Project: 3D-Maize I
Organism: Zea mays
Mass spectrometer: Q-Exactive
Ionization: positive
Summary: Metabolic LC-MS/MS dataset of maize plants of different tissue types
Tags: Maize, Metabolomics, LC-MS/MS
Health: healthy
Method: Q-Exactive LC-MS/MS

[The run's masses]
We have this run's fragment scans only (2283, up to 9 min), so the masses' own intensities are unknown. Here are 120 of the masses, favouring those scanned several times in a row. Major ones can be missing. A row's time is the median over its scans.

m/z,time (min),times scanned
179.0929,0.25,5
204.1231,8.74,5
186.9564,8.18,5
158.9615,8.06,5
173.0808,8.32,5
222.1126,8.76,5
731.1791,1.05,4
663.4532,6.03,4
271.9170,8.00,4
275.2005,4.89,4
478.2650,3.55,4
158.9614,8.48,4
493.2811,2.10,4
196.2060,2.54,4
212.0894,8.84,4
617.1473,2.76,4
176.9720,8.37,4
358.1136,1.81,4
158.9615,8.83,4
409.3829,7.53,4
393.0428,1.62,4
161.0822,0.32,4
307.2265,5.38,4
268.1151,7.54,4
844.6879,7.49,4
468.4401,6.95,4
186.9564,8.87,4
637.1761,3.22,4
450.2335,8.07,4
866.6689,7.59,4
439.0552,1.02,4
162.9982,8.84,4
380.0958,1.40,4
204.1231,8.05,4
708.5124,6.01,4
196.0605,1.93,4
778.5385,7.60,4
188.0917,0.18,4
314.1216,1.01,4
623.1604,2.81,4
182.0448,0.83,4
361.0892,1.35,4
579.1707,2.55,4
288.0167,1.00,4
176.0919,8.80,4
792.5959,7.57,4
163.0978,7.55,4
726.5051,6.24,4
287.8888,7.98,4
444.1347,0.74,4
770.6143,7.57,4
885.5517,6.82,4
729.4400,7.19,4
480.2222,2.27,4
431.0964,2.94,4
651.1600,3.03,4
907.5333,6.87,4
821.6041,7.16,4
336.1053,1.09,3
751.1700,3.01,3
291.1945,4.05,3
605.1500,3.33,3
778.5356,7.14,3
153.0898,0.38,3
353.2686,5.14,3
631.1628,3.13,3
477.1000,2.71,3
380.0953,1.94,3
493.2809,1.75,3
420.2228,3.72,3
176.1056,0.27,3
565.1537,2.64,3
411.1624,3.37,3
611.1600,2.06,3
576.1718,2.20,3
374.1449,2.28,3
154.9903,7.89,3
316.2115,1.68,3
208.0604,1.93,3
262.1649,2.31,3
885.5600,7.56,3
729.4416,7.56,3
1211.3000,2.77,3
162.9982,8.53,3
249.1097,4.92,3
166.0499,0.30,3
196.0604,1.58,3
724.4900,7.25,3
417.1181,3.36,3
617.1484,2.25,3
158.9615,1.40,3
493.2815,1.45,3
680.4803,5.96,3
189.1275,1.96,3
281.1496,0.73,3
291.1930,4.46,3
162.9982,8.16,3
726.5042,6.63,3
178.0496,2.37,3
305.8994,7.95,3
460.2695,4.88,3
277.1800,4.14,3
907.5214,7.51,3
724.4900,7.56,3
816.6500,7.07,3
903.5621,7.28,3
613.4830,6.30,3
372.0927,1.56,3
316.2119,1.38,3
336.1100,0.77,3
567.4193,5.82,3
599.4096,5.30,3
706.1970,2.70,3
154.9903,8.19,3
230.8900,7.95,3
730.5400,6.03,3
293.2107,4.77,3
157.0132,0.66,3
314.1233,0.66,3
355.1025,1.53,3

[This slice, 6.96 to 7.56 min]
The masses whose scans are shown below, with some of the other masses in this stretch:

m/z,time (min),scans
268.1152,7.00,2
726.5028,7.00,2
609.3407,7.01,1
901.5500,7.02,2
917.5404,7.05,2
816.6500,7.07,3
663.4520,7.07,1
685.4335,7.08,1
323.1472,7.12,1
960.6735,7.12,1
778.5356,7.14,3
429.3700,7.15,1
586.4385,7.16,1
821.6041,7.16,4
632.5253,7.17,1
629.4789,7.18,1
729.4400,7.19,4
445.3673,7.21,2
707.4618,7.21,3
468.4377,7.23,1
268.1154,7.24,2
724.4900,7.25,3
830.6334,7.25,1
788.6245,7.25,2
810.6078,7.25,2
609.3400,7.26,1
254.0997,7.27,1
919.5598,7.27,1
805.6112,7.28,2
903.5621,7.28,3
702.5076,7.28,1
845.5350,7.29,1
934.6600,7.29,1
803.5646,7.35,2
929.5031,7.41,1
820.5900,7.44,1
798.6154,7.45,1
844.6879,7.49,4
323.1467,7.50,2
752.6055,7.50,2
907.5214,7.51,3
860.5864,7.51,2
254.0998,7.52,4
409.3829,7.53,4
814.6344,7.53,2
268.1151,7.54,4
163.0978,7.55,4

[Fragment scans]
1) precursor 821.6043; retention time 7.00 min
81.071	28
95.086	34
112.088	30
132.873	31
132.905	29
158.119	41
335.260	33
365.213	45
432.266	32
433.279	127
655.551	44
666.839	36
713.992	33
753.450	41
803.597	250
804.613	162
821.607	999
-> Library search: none. No formula scored well. Neutral losses: H2O to 803.597. Fragments with one fitting formula: 95.086 C7H11+, 81.071 C6H9+.

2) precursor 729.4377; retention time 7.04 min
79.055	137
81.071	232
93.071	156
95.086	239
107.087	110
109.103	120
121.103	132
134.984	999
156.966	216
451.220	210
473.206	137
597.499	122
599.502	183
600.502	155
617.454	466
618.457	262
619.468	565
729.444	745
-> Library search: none. No formula scored well. Fragments with one fitting formula: 95.086 C7H11+, 79.055 C6H7+.

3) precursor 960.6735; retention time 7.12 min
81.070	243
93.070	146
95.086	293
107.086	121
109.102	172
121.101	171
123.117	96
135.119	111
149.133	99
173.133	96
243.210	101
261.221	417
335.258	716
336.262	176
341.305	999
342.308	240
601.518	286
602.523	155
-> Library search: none. No formula scored well. Fragments with one fitting formula: 173.133 C13H17+, 149.133 C11H17+, 123.117 C9H15+, 109.102 C8H13+, 107.086 C8H11+, 95.086 C7H11+, 93.070 C7H9+, 81.070 C6H9+.

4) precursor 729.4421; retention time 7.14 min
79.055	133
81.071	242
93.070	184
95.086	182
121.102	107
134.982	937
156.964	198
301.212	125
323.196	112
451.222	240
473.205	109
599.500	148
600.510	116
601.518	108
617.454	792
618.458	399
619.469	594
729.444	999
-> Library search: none. No formula scored well. Fragments with one fitting formula: 95.086 C7H11+, 93.070 C7H9+, 81.071 C6H9+, 79.055 C6H7+.

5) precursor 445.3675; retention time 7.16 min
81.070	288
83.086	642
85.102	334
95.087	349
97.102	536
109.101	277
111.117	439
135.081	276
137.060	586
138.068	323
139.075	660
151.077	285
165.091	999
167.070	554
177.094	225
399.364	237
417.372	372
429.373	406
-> Ion formula probably C29H49O3+. This scan alone may not settle the call. Confidence 0.88.
Annotated peaks:
  81.070 = C6H9+
  83.086 = C6H11+
  85.102 = C6H13+
  97.102 = C7H13+
  109.101 = C8H13+
  111.117 = C8H15+
  135.081 = C9H11O+
  137.060 = C8H9O2+
  138.068 = C8H10O2+•
  139.075 = C8H11O2+
  165.091 = C10H13O2+
  167.070 = C9H11O3+
  399.364 = C28H47O+ (loss of CH2O2)
  417.372 = C28H49O2+ (loss of CO)

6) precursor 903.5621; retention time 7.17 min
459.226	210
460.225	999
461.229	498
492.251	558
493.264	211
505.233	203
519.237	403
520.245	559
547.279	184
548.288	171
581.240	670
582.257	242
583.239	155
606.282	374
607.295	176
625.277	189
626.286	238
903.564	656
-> Ion C55H75N4O7+, likely [M+H]+ of C55H74N4O7; structure open. Confidence 0.84. Class: Tetrapyrroles and derivatives. This scan alone may not settle the call.
Structure candidates for C55H74N4O7 [M+H]+, most likely first:
  C=Cc1c(C)c2cc3nc(c4c5nc(cc6[nH]c(cc1[nH]2)c(C)c6CC)C(C)=C5C(=O)OC4(O)C(=O)OC)C(CCC(=O)OCC=C(C)CCCC(C)CCCC(C)CCCC(C)C)C3C, p=15%
  C=Cc1c(C)c2cc3nc(c4c5nc(cc6[nH]c(cc1[nH]2)c(C)c6CC)C(C)=C5C1(O)OOC41C(=O)OC)C(CCC(=O)OCC=C(C)CCCC(C)CCCC(C)CCCC(C)C)C3C, p=3%
  other, p=82%
Annotated peaks:
  459.226 = C23H31N4O6+
  460.225 = C27H30N3O4+
  492.251 = C28H34N3O5+
  493.264 = C36H33N2+
  505.233 = C29H33N2O6+
  520.245 = C29H34N3O6+
  548.288 = C32H40N2O6+•
  581.240 = C33H33N4O6+
  607.295 = C36H39N4O5+
  625.277 = C36H39N3O7+•
  626.286 = C36H40N3O7+
  903.564 = C55H75N4O7+ (precursor)

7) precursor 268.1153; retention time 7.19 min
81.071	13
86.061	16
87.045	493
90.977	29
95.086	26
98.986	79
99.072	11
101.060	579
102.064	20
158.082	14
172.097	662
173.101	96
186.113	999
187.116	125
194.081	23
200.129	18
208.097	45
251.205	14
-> Ion C11H19NNaO5+, likely [M+Na]+ of C11H19NO5; structure open. Confidence 0.79. Class: Carboxylic acids and derivatives. This ion alone may not settle the call.
Annotated peaks:
  87.045 = C4H7O2+
  101.060 = C5H9O2+
  172.097 = C8H14NO3+ (loss of C3H5NaO2)
  186.113 = C9H16NO3+ (loss of C2H3NaO2)
  208.097 = C11H14NO3+

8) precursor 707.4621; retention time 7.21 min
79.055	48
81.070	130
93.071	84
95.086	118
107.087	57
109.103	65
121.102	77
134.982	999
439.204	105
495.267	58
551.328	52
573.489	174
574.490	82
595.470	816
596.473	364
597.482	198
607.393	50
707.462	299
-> Ion C38H69NaO8P+, likely [M+Na]+ of C38H69O8P; structure open. Confidence 0.74. Class: Glycerophospholipids. This scan alone may not settle the call.
Structure candidates for C38H69O8P [M+Na]+, most likely first:
  CCC=CCC=CCC=CCCCCCCCC(=O)OC(COC(=O)CCCCCCCCCCCCCCC)COP(=O)(O)OC, p=16%
  CCC=CCC=CCC=CCCCCCCCCCC(=O)OC(COC(=O)CCCCCCCCCCCCC)COP(=O)(O)OC, p=9%
  CCCCC=CCC=CCCCCCCCC(=O)OC(COC(=O)CCCCCCCC=CCCCCCCC)COP(=O)(O)OC, p=4%
  other, p=71%
Annotated peaks:
  79.055 = C6H7+
  81.070 = C6H9+
  93.071 = C7H9+
  95.086 = C7H11+
  134.982 = CH5NaO4P+
  707.462 = C38H69NaO8P+ (precursor)

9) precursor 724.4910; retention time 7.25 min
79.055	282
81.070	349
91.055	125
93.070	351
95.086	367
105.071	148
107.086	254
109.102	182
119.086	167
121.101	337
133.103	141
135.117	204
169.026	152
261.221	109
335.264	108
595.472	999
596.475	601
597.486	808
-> Ion formula probably C40H71NO8P+. Confidence 0.86.
Annotated peaks:
  79.055 = C6H7+
  81.070 = C6H9+
  91.055 = C7H7+
  93.070 = C7H9+
  95.086 = C7H11+
  107.086 = C8H11+
  109.102 = C8H13+
  119.086 = C9H11+
  135.117 = C10H15+
  169.026 = C4H10O5P+
  261.221 = C18H29O+

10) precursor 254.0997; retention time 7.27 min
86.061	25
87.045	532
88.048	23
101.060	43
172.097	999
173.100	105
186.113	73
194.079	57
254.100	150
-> [M+Na]+ of C10H17NO5; best candidate, uncertain: 2-[acetyl(2-acetyloxyethyl)amino]ethyl acetate, CC(=O)OCCN(CCOC(C)=O)C(C)=O. Confidence 0.65. Class: Carboxylic acids and derivatives.
Structure candidates for C10H17NO5 [M+Na]+, most likely first:
  2-[acetyl(2-acetyloxyethyl)amino]ethyl acetate, CC(=O)OCCN(CCOC(C)=O)C(C)=O, p=65%
  other, p=35%
Annotated peaks:
  87.045 = C4H7O2+
  101.060 = C5H9O2+
  172.097 = C8H14NO3+ (loss of C2H3NaO2)
  186.113 = C9H16NO3+ (loss of CHNaO2)
  194.079 = C8H13NNaO3+ (loss of C2H4O2)
  254.100 = C10H17NNaO5+ (precursor)

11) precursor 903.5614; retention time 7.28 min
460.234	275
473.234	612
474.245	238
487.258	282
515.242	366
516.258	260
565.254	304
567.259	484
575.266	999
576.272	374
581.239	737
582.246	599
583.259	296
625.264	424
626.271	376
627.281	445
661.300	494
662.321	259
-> Ion C55H75N4O7+, likely [M+H]+ of C55H74N4O7; structure open. Confidence 0.78. Class: Tetrapyrroles and derivatives. This scan alone may not settle the call.
Structure candidates for C55H74N4O7 [M+H]+, most likely first:
  C=Cc1c(C)c2cc3nc(c4c5nc(cc6[nH]c(cc1[nH]2)c(C)c6CC)C(C)=C5C(=O)OC4(O)C(=O)OC)C(CCC(=O)OCC=C(C)CCCC(C)CCCC(C)CCCC(C)C)C3C, p=13%
  other, p=87%
Annotated peaks:
  460.234 = C25H34NO7+
  474.245 = C33H32NO2+
  516.258 = C26H36N4O7+•
  567.259 = C33H35N4O5+
  575.266 = C35H35N4O4+
  581.239 = C33H33N4O6+
  583.259 = C33H35N4O6+
  627.281 = C35H39N4O7+
  662.321 = C40H44N3O6+

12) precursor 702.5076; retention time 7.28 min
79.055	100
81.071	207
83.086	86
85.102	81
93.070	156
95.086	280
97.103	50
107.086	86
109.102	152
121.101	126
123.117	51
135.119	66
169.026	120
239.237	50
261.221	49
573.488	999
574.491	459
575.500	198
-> Ion formula probably C38H73NO8P+. Confidence 0.68.
Annotated peaks:
  79.055 = C6H7+
  81.071 = C6H9+
  83.086 = C6H11+
  85.102 = C6H13+
  93.070 = C7H9+
  95.086 = C7H11+
  107.086 = C8H11+
  109.102 = C8H13+
  123.117 = C9H15+
  169.026 = C4H10O5P+
  239.237 = C16H31O+
  573.488 = C37H65O4+

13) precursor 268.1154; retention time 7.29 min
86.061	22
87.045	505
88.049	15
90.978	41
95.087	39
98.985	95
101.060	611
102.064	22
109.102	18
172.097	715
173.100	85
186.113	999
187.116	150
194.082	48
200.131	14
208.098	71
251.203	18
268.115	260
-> Ion C11H19NNaO5+, likely [M+Na]+ of C11H19NO5; structure open. Confidence 0.84. Class: Carboxylic acids and derivatives. This ion alone may not settle the call.
Annotated peaks:
  87.045 = C4H7O2+
  101.060 = C5H9O2+
  172.097 = C8H14NO3+ (loss of C3H5NaO2)
  186.113 = C9H16NO3+ (loss of C2H3NaO2)
  194.082 = C10H12NO3+
  208.098 = C11H14NO3+
  268.115 = C11H19NNaO5+ (precursor)

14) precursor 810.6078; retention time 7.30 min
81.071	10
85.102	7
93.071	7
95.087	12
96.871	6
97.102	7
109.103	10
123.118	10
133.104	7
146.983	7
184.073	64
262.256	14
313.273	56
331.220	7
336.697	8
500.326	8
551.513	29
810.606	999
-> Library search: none. No formula scored well. Fragments with one fitting formula: 97.102 C7H13+, 85.102 C6H13+, 81.071 C6H9+.

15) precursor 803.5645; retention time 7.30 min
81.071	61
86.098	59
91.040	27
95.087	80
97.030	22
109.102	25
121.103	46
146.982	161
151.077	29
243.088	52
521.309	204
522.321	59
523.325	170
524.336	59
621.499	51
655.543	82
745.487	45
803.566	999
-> Ion formula probably C44H81N2NaO7P+. This scan alone may not settle the call.

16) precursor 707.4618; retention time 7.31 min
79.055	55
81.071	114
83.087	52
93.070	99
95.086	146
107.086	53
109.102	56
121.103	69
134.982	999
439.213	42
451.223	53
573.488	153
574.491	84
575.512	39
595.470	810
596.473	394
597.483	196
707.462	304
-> Ion C38H69NaO8P+, likely [M+Na]+ of C38H69O8P; structure open. Confidence 0.74. Class: Glycerophospholipids. This scan alone may not settle the call.
Structure candidates for C38H69O8P [M+Na]+, most likely first:
  CCC=CCC=CCC=CCCCCCCCC(=O)OC(COC(=O)CCCCCCCCCCCCCCC)COP(=O)(O)OC, p=16%
  CCC=CCC=CCC=CCCCCCCCCCC(=O)OC(COC(=O)CCCCCCCCCCCCC)COP(=O)(O)OC, p=9%
  CCCCC=CCC=CCCCCCCCC(=O)OC(COC(=O)CCCCCCCC=CCCCCCCC)COP(=O)(O)OC, p=4%
  other, p=71%
Annotated peaks:
  79.055 = C6H7+
  81.071 = C6H9+
  93.070 = C7H9+
  95.086 = C7H11+
  107.086 = C8H11+
  109.102 = C8H13+
  134.982 = CH5NaO4P+
  451.223 = C22H37NaO6P+
  707.462 = C38H69NaO8P+ (precursor)

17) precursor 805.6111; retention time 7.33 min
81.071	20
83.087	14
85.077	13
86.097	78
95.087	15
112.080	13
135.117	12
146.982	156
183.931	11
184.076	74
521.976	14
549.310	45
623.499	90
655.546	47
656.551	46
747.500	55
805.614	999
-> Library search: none. No formula scored well. Fragments with one fitting formula: 135.117 C10H15+, 95.087 C7H11+, 86.097 C5H12N+, 85.077 C4H9N2+, 83.087 C6H11+, 81.071 C6H9+.

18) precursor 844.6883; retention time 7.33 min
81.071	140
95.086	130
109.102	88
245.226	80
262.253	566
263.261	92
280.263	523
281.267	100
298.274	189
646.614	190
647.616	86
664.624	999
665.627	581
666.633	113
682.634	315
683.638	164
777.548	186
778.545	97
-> A weak lead: HexCer 42:1;O4, C48H93NO10, [M+H]+. Confidence 0.61.
Annotated peaks:
  81.071 = C6H9+
  95.086 = C7H11+
  109.102 = C8H13+
  245.226 = C18H29+
  262.253 = C18H32N+
  280.263 = C18H34NO+
  298.274 = C18H36NO2+
  646.614 = C42H80NO3+
  664.624 = C42H82NO4+
  665.627 = C46H81O2+
  682.634 = C42H84NO5+
  683.638 = C46H83O3+

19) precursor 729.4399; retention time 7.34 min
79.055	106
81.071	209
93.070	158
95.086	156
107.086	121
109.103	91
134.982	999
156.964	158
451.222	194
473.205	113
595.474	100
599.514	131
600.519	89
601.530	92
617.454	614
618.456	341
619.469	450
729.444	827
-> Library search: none. No formula scored well. Fragments with one fitting formula: 107.086 C8H11+, 95.086 C7H11+, 93.070 C7H9+, 81.071 C6H9+, 79.055 C6H7+.

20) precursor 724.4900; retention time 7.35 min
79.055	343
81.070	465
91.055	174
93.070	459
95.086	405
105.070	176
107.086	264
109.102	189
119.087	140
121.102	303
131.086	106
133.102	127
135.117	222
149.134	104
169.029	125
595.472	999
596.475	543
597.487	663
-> Ion formula probably C40H71NO8P+. Confidence 0.86.
Annotated peaks:
  79.055 = C6H7+
  81.070 = C6H9+
  91.055 = C7H7+
  93.070 = C7H9+
  95.086 = C7H11+
  105.070 = C8H9+
  107.086 = C8H11+
  109.102 = C8H13+
  131.086 = C10H11+
  133.102 = C10H13+
  135.117 = C10H15+
  597.487 = C39H65O4+

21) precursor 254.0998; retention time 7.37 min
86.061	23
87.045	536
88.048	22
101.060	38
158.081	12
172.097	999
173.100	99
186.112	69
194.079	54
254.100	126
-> [M+Na]+ of C10H17NO5; best candidate, uncertain: 2-[acetyl(2-acetyloxyethyl)amino]ethyl acetate, CC(=O)OCCN(CCOC(C)=O)C(C)=O. Confidence 0.65. Class: Carboxylic acids and derivatives.
Structure candidates for C10H17NO5 [M+Na]+, most likely first:
  2-[acetyl(2-acetyloxyethyl)amino]ethyl acetate, CC(=O)OCCN(CCOC(C)=O)C(C)=O, p=65%
  other, p=35%
Annotated peaks:
  87.045 = C4H7O2+
  172.097 = C8H14NO3+ (loss of C2H3NaO2)
  186.112 = C9H16NO3+ (loss of CHNaO2)
  194.079 = C8H13NNaO3+ (loss of C2H4O2)
  254.100 = C10H17NNaO5+ (precursor)

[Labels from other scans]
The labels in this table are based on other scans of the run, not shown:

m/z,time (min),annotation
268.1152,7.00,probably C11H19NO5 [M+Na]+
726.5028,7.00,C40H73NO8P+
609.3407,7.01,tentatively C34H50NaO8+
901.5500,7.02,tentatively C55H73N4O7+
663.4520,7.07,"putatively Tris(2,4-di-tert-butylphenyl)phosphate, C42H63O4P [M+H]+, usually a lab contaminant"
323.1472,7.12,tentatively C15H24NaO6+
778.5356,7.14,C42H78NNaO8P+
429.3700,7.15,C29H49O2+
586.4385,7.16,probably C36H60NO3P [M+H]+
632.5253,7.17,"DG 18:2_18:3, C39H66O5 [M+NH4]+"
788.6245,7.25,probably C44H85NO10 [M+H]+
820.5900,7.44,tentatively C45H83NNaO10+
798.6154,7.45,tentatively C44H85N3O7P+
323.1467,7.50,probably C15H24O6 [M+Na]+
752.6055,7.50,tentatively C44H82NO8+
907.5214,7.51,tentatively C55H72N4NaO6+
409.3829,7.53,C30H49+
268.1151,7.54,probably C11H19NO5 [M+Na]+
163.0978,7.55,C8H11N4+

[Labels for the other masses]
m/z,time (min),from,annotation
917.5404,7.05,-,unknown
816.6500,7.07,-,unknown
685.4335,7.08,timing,"probably [M+Na]+ of the molecule that gives 663.4520 (putatively Tris(2,4-di-tert-butylphenyl)phosphate), usually a lab contaminant"
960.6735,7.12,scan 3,unknown
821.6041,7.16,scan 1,unknown
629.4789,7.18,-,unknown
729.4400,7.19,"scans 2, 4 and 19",unknown
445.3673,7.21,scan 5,tentatively C29H49O3+
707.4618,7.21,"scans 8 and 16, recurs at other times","probably C38H69O8P [M+Na]+ (perhaps background, or a peak's tail)"
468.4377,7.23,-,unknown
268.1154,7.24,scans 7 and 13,probably C11H19NO5 [M+Na]+
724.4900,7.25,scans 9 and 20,tentatively C40H71NO8P+
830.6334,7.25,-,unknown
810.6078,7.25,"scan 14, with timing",probably [M+Na]+ of the molecule that gives 788.6245 (C44H85NO10)
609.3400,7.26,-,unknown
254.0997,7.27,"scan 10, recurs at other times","tentatively 2-[acetyl(2-acetyloxyethyl)amino]ethyl acetate, C10H17NO5 [M+Na]+, usually a lab contaminant (perhaps background, or a peak's tail)"
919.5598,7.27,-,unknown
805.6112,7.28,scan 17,unknown
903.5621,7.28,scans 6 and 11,probably C55H74N4O7 [M+H]+
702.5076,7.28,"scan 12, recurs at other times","tentatively C38H73NO8P+ (perhaps background, or a peak's tail)"
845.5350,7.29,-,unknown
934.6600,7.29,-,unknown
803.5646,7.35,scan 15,tentatively C44H81N2NaO7P+
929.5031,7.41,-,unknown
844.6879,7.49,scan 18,"tentatively HexCer 42:1;O4, C48H93NO10 [M+H]+"
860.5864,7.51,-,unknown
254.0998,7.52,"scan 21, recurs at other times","tentatively 2-[acetyl(2-acetyloxyethyl)amino]ethyl acetate, C10H17NO5 [M+Na]+, usually a lab contaminant (perhaps background, or a peak's tail)"
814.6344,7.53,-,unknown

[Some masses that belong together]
- At 7.07 min, 2 masses probably come from one molecule, putatively Tris(2,4-di-tert-butylphenyl)phosphate (C42H63O4P), usually a lab contaminant: 663.4520 [M+H]+ and 685.4335 [M+Na]+.
- At 7.25 min, 2 masses probably come from one molecule, C44H85NO10: 788.6245 [M+H]+ and 810.6078 [M+Na]+.